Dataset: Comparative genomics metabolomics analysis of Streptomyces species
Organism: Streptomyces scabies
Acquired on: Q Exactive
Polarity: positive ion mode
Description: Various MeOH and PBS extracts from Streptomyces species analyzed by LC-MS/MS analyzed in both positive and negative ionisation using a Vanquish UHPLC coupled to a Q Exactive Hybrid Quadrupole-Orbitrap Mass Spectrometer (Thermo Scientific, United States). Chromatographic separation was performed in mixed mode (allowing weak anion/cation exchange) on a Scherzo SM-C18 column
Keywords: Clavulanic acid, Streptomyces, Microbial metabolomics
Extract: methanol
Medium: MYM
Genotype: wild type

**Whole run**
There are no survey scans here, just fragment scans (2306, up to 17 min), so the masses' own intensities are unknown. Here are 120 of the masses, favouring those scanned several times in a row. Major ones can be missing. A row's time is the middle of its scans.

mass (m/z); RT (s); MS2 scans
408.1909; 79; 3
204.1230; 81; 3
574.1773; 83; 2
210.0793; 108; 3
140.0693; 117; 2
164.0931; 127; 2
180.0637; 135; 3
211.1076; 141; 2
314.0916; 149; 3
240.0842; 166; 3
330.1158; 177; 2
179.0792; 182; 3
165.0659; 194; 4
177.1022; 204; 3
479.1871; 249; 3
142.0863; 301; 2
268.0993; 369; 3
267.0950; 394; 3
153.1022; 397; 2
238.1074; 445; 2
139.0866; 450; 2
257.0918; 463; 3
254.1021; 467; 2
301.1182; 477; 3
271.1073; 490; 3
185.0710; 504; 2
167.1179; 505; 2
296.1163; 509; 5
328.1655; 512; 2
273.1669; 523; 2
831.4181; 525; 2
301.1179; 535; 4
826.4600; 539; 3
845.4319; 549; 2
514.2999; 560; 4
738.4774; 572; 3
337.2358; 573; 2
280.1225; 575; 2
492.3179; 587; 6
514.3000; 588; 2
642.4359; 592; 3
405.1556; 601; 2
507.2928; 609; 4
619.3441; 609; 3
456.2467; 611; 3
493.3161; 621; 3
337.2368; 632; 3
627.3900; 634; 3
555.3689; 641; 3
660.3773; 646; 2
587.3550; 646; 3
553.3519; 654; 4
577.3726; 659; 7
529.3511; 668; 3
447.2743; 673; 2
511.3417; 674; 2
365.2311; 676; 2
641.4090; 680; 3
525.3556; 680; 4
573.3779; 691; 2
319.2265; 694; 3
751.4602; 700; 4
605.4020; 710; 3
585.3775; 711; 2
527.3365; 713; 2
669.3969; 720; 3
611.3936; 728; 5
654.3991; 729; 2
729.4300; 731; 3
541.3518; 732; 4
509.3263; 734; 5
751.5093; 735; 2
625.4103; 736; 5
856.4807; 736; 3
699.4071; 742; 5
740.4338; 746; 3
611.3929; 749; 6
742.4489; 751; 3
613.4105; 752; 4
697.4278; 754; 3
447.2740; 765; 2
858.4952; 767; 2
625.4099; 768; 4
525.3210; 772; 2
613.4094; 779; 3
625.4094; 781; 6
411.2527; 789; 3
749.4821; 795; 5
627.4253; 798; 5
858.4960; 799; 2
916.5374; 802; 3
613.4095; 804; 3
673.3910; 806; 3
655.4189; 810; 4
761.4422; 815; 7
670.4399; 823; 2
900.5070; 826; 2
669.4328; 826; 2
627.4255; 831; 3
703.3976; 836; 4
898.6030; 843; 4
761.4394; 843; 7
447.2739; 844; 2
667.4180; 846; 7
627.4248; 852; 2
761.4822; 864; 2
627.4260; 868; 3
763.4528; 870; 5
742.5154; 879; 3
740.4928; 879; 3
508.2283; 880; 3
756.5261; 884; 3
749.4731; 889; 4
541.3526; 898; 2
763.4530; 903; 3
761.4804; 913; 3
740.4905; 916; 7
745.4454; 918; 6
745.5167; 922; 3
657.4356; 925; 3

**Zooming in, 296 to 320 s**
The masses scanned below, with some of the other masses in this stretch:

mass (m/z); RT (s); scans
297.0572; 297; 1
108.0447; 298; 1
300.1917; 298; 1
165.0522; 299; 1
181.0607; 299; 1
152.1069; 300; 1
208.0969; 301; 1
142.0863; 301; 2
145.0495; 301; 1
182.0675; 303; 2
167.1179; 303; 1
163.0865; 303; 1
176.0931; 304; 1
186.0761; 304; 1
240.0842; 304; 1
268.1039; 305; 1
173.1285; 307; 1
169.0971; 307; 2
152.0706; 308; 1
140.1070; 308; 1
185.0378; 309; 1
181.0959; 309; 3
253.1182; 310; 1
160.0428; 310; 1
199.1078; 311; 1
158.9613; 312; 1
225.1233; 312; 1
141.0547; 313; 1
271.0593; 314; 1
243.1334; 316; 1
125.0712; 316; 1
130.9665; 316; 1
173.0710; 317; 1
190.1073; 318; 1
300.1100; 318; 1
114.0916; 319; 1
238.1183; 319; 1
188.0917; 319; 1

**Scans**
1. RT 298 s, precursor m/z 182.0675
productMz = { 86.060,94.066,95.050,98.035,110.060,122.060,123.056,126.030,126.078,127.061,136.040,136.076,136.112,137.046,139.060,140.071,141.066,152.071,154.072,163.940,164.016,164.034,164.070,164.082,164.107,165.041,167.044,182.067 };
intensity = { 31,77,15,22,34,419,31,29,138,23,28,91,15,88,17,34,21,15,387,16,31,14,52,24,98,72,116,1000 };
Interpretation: Ion C6H8N5O2+, likely [M+H]+ of C6H7N5O2; structure open. Confidence 0.98.
Annotated peaks:
182.067 C6H8N5O2+ (precursor)
167.044 C5H5N5O2+•
165.041 C6H5N4O2+ (NH3 lost)
154.072 C5H8N5O+ (CO lost)
137.046 C5H5N4O+ (CH3NO lost)
127.061 C4H7N4O+ (C2HNO lost)
126.030 C4H4N3O2+ (C2H4N2 lost)
98.035 C3H4N3O+ (C3H4N2O lost)
86.060 C4H8NO+ (C2N4O lost)

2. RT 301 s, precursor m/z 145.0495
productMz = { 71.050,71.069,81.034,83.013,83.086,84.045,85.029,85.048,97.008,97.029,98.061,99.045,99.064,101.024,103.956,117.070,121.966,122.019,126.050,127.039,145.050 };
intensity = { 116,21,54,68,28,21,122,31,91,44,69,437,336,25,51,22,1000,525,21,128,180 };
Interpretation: The ion is C6H9O4+. Some main peaks are unassigned, so the spectrum may be mixed.

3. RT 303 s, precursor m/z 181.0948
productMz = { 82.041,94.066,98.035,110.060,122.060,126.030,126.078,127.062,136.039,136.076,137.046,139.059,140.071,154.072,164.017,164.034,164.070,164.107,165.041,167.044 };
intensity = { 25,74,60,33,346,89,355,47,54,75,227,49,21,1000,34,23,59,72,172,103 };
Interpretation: Ion C7H14N2NaO2+, likely [M+Na]+ of C7H14N2O2; structure open. Another ion of the same compound would help confirm this. Confidence 0.78.
Annotated peaks:
122.060 C7H8NO+
94.066 C6H8N+

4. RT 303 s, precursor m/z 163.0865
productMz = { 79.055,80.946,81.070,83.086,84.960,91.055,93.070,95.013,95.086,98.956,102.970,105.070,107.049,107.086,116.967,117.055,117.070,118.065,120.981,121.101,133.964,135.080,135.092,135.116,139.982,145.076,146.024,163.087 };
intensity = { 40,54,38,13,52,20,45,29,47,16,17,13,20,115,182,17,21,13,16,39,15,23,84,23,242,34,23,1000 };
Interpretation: Best ion formula, uncertain: C9H11N2O+.

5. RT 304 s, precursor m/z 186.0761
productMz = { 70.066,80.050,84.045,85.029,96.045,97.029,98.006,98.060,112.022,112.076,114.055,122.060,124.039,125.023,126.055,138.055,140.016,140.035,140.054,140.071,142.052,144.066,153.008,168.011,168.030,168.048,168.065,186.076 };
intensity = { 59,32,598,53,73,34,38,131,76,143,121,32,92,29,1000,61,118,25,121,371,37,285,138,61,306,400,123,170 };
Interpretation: Ion C8H12NO4+, likely [M+H]+ of C8H11NO4; structure open. Confidence 0.88.
Annotated peaks:
186.076 C8H12NO4+ (precursor)
168.065 C8H10NO3+ (H2O lost)
144.066 C6H10NO3+ (C2H2O lost)
140.071 C7H10NO2+ (CH2O2 lost)
138.055 C7H8NO2+ (CH4O2 lost)
126.055 C6H8NO2+ (C2H4O2 lost)
124.039 C6H6NO2+ (C2H6O2 lost)
114.055 C5H8NO2+ (C3H4O2 lost)
112.076 C6H10NO+ (C2H2O3 lost)
98.060 C5H8NO+ (C3H4O3 lost)
96.045 C5H6NO+ (C3H6O3 lost)
85.029 C4H5O2+
84.045 C4H6NO+
70.066 C4H8N+

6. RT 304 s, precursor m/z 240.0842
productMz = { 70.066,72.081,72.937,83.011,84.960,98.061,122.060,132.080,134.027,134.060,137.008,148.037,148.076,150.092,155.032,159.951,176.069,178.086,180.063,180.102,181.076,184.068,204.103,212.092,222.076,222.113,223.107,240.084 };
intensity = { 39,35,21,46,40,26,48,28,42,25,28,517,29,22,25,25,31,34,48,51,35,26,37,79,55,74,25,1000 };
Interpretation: The ion is C9H15NNaO5+. Another ion of the same compound would help confirm this. Confidence 0.91.
Annotated peaks:
240.084 C9H15NNaO5+ (precursor)
180.063 C7H11NNaO3+ (C2H4O2 lost)
155.032 C5H8NaO4+ (C4H7NO lost)
148.076 C9H10NO+
148.037 C6H7NNaO2+ (C3H8O3 lost)
134.060 C8H8NO+
122.060 C7H8NO+
98.061 C5H8NO+
83.011 C2H4NaO2+
72.081 C4H10N+
70.066 C4H8N+

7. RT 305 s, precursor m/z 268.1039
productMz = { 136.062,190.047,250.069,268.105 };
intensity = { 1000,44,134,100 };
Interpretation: Tentatively Adenosine, Nc1ncnc2c1ncn2C1OC(CO)C(O)C1O or a related isomer (C10H13N5O4, [M+H]+). Confidence 0.60.
Ranked candidates for C10H13N5O4 [M+H]+:
Adenosine, Nc1ncnc2c1ncn2C1OC(CO)C(O)C1O, p=0.36
none of these, p=0.64
Annotated peaks:
268.105 C10H14N5O4+ (precursor)
136.062 C5H6N5+

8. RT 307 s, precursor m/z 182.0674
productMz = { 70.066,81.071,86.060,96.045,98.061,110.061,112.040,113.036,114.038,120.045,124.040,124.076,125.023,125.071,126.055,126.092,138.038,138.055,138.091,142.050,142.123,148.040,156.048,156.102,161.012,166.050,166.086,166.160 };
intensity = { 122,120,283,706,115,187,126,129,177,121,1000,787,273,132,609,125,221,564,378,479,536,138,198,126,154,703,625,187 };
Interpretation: The ion is C6H8N5O2+. A better scan would help confirm this.

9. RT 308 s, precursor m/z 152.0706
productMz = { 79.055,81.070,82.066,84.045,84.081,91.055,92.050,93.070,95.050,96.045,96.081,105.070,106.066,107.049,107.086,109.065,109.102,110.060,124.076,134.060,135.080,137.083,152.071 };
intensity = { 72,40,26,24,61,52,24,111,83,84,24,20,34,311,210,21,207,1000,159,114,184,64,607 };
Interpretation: The ion is C8H10NO2+. A better scan would help confirm this. Confidence 0.96.
Annotated peaks:
152.071 C8H10NO2+ (precursor)
134.060 C8H8NO+ (H2O lost)
124.076 C7H10NO+ (CO lost)
110.060 C6H8NO+ (C2H2O lost)
107.049 C7H7O+ (CH3NO lost)
96.045 C5H6NO+ (C3H4O lost)
95.050 C6H7O+ (C2H3NO lost)
93.070 C7H9+ (CHNO2 lost)
91.055 C7H7+ (CH3NO2 lost)
79.055 C6H7+ (C2H3NO2 lost)

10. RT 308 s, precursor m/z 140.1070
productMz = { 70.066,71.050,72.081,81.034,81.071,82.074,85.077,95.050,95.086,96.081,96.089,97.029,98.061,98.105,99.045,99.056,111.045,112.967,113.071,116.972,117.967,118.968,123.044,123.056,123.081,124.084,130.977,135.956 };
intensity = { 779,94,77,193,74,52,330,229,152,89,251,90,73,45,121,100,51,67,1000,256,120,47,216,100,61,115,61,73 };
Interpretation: Ion C8H14NO+, likely [M+H]+ of C8H13NO; structure open. Some main peaks are unassigned, so the spectrum may be mixed.

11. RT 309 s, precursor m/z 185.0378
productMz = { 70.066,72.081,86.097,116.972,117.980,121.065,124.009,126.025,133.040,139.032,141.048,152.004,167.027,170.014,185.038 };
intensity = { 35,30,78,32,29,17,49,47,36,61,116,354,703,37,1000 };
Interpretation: Ion C7H9N2O2S+, likely [M+H]+ of C7H8N2O2S; structure open. Confidence 0.93.
Ranked candidates for C7H8N2O2S [M+H]+:
3-amino-2-methylsulfanylpyridine-4-carboxylic acid, CSc1nccc(C(=O)O)c1N, p=0.23
3-(2-methylsulfanyl-1H-imidazol-5-yl)prop-2-enoic acid, CSc1ncc(C=CC(=O)O)[nH]1, p=0.07
none of these, p=0.70
Annotated peaks:
185.038 C7H9N2O2S+ (precursor)
167.027 C7H7N2OS+ (H2O lost)
152.004 C6H4N2OS+•
141.048 C6H9N2S+ (CO2 lost)
139.032 C6H7N2S+ (CH2O2 lost)
133.040 C7H5N2O+
70.066 C4H8N+

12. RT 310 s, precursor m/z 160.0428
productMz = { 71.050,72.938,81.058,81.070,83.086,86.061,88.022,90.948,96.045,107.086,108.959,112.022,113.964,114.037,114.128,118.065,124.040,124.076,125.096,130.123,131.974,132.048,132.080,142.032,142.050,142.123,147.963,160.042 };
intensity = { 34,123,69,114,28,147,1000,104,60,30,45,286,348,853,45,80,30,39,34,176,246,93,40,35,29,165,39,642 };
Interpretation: Best ion formula, uncertain: C6H10NO2S+. Confidence 0.63.
Annotated peaks:
160.042 C6H10NO2S+ (precursor)
132.048 C5H10NOS+ (CO lost)
114.037 C5H8NS+ (CH2O2 lost)
112.022 C5H6NS+ (CH4O2 lost)
96.045 C5H6NO+ (CH4OS lost)
88.022 C3H6NS+ (C3H4O2 lost)
86.061 C4H8NO+ (C2H2OS lost)
81.070 C6H9+ (HNO2S lost)

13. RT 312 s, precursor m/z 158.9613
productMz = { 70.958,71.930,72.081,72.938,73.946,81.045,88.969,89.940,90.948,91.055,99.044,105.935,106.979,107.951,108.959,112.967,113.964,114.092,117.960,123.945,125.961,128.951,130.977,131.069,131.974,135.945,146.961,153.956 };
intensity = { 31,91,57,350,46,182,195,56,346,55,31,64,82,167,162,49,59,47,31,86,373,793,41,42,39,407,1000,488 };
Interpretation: Reads as salt cluster ion. Confidence 0.80.

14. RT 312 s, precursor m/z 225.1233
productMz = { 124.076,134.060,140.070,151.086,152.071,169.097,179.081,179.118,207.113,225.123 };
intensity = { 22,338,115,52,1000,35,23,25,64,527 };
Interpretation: Ion C11H17N2O3+, likely [M+H]+ of C11H16N2O3; structure open. Confidence 0.98. Likely class: Pyridines and derivatives.
Ranked candidates for C11H16N2O3 [M+H]+:
CCC(=O)NCc1c(CO)cnc(C)c1O, p=0.24
none of these, p=0.76
Annotated peaks:
225.123 C11H17N2O3+ (precursor)
207.113 C11H15N2O2+ (H2O lost)
152.071 C8H10NO2+ (C3H7NO lost)
151.086 C8H11N2O+ (C3H6O2 lost)
140.070 C7H10NO2+ (C4H7NO lost)
134.060 C8H8NO+ (C3H9NO2 lost)

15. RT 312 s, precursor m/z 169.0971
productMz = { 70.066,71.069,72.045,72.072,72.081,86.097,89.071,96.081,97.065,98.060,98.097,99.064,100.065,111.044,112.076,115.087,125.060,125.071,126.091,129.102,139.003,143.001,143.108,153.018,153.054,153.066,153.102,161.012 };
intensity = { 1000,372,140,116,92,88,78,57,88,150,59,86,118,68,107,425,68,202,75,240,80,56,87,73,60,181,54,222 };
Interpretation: Ion C8H13N2O2+, likely [M+H]+ of C8H12N2O2; structure open. Confidence 0.76.
Ranked candidates for C8H12N2O2 [M+H]+:
Cyclo(-Ala-Pro), CC1N=C(O)C2CCCN2C1=O, p=0.08
N-prop-2-enoylpyrrolidine-2-carboxamide, C=CC(=O)NC(=O)C1CCCN1, p=0.07
none of these, p=0.85
Annotated peaks:
153.066 C7H9N2O2+ (CH4 lost)
126.091 C7H12NO+ (HNCO lost)
125.071 C6H9N2O+ (C2H4O lost)
125.060 C7H9O2+ (CH4N2 lost)
115.087 C5H11N2O+ (C3H2O lost)
112.076 C6H10NO+ (C2H3NO lost)
111.044 C6H7O2+ (C2H6N2 lost)
98.097 C6H12N+ (C2HNO2 lost)
98.060 C5H8NO+ (C3H5NO lost)
97.065 C6H9O+ (C2H4N2O lost)
96.081 C6H10N+ (C2H3NO2 lost)
89.071 C3H9N2O+ (C5H4O lost)
86.097 C5H12N+ (C3HNO2 lost)
72.081 C4H10N+ (C4H3NO2 lost)
72.045 C3H6NO+ (C5H7NO lost)
70.066 C4H8N+ (C4H5NO2 lost)

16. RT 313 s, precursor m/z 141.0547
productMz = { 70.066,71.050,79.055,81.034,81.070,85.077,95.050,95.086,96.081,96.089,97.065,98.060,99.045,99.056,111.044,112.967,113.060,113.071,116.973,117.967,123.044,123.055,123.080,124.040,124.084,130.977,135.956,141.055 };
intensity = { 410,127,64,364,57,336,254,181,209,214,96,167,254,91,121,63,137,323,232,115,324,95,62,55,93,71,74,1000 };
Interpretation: Mass differences fit H2O to 123.044, C2H2O to 99.045, CH2O2 to 95.050, C2H4O2 to 81.034. Small ions: 123.044 C7H7O2+, 113.060 C6H9O2+, 111.044 C6H7O2+, 99.056 C4H7N2O+, 99.045 C5H7O2+, 97.065 C6H9O+, 95.050 C6H7O+, 81.070 C6H9+.

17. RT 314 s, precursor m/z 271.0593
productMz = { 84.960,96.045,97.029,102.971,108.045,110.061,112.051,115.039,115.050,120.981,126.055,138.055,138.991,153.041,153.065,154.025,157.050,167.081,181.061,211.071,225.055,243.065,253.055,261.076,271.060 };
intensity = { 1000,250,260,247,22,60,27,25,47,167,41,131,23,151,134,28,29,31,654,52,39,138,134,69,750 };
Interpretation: Mass differences fit CO to 243.065. Small ions: 138.055 C7H8NO2+, 110.061 C6H8NO+, 97.029 C5H5O2+, 96.045 C5H6NO+.

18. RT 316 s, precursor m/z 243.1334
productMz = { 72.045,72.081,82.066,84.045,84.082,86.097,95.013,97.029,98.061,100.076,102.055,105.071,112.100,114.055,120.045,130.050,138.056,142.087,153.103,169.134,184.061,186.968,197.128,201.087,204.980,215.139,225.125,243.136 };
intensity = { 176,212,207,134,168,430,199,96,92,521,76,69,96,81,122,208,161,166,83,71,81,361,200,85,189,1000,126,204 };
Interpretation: Ion C11H19N2O4+, likely [M+H]+ of C11H18N2O4; structure open. Confidence 0.78.
Annotated peaks:
243.136 C11H19N2O4+ (precursor)
225.125 C11H17N2O3+ (H2O lost)
215.139 C10H19N2O3+ (CO lost)
201.087 C8H13N2O4+ (C3H6 lost)
197.128 C10H17N2O2+ (CH2O2 lost)
184.061 C8H10NO4+ (C3H9N lost)
169.134 C9H17N2O+ (C2H2O3 lost)
153.103 C8H13N2O+ (C3H6O3 lost)
142.087 C7H12NO2+
138.056 C7H8NO2+
130.050 C5H8NO3+
120.045 C7H6NO+
114.055 C5H8NO2+
105.071 C8H9+
102.055 C4H8NO2+
100.076 C5H10NO+
98.061 C5H8NO+
97.029 C5H5O2+
95.013 C5H3O2+
86.097 C5H12N+
84.082 C5H10N+
84.045 C4H6NO+
82.066 C5H8N+
72.081 C4H10N+
72.045 C3H6NO+

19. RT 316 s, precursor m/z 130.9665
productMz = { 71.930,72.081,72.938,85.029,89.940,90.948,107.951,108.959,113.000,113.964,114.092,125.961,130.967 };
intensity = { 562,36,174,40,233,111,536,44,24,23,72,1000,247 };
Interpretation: Reads as inorganic or metal-containing ion. Confidence 0.80.

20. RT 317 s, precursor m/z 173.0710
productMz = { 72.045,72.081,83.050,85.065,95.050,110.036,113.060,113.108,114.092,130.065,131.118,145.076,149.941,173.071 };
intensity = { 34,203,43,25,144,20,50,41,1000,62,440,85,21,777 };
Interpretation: Best ion formula, uncertain: C10H9N2O+. Another ion of the same compound would help confirm this. Some main peaks are unassigned, so the spectrum may be mixed.

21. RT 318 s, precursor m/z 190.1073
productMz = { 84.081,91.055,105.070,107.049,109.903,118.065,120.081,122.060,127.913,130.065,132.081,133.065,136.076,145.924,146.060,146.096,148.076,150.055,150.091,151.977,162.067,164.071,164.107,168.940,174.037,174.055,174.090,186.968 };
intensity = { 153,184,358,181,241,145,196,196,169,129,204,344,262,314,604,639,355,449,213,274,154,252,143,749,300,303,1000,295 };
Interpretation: The ion is C8H16NO4+. A better scan would help confirm this. Some main peaks are unassigned, so the spectrum may be mixed.

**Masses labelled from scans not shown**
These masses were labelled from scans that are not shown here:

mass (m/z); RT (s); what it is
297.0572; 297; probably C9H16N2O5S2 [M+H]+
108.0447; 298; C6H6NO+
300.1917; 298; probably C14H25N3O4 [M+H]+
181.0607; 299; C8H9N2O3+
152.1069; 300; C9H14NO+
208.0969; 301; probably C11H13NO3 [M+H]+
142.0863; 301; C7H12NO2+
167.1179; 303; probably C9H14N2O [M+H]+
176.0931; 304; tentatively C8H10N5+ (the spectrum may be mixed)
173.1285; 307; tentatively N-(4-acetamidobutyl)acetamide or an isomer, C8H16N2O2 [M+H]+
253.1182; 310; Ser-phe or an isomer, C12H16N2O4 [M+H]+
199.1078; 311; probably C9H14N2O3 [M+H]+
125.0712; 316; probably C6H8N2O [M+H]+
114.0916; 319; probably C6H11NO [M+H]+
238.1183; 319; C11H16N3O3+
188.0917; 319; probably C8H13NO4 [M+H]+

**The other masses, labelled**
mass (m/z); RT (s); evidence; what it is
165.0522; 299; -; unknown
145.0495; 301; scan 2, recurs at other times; probably C6H9O4+ (the spectrum may be mixed) (perhaps background, or a peak's tail)
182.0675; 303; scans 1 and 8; probably C6H7N5O2 [M+H]+
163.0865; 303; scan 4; tentatively C9H11N2O+
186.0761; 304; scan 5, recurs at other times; probably C8H11NO4 [M+H]+ (perhaps background, or a peak's tail)
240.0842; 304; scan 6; probably C9H15NNaO5+
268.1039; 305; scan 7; tentatively Adenosine or an isomer, C10H13N5O4 [M+H]+
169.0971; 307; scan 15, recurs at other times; probably C8H12N2O2 [M+H]+ (perhaps background, or a peak's tail)
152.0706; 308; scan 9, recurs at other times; probably C8H10NO2+ (perhaps background, or a peak's tail)
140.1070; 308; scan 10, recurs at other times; probably C8H13NO [M+H]+ (the spectrum may be mixed) (perhaps background, or a peak's tail)
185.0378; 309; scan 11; probably C7H8N2O2S [M+H]+
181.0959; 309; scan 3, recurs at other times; probably C7H14N2O2 [M+Na]+ (perhaps background, or a peak's tail)
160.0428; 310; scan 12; tentatively C6H10NO2S+
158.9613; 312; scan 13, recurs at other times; probably a salt cluster ion (perhaps background, or a peak's tail)
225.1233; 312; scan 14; probably C11H16N2O3 [M+H]+
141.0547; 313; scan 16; unknown
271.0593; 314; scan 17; unknown
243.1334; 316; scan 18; probably C11H18N2O4 [M+H]+
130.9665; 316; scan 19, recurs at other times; probably an inorganic or metal-containing ion (perhaps background, or a peak's tail)
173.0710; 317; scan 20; tentatively C10H9N2O+ (the spectrum may be mixed)
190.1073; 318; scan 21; probably C8H16NO4+ (the spectrum may be mixed)
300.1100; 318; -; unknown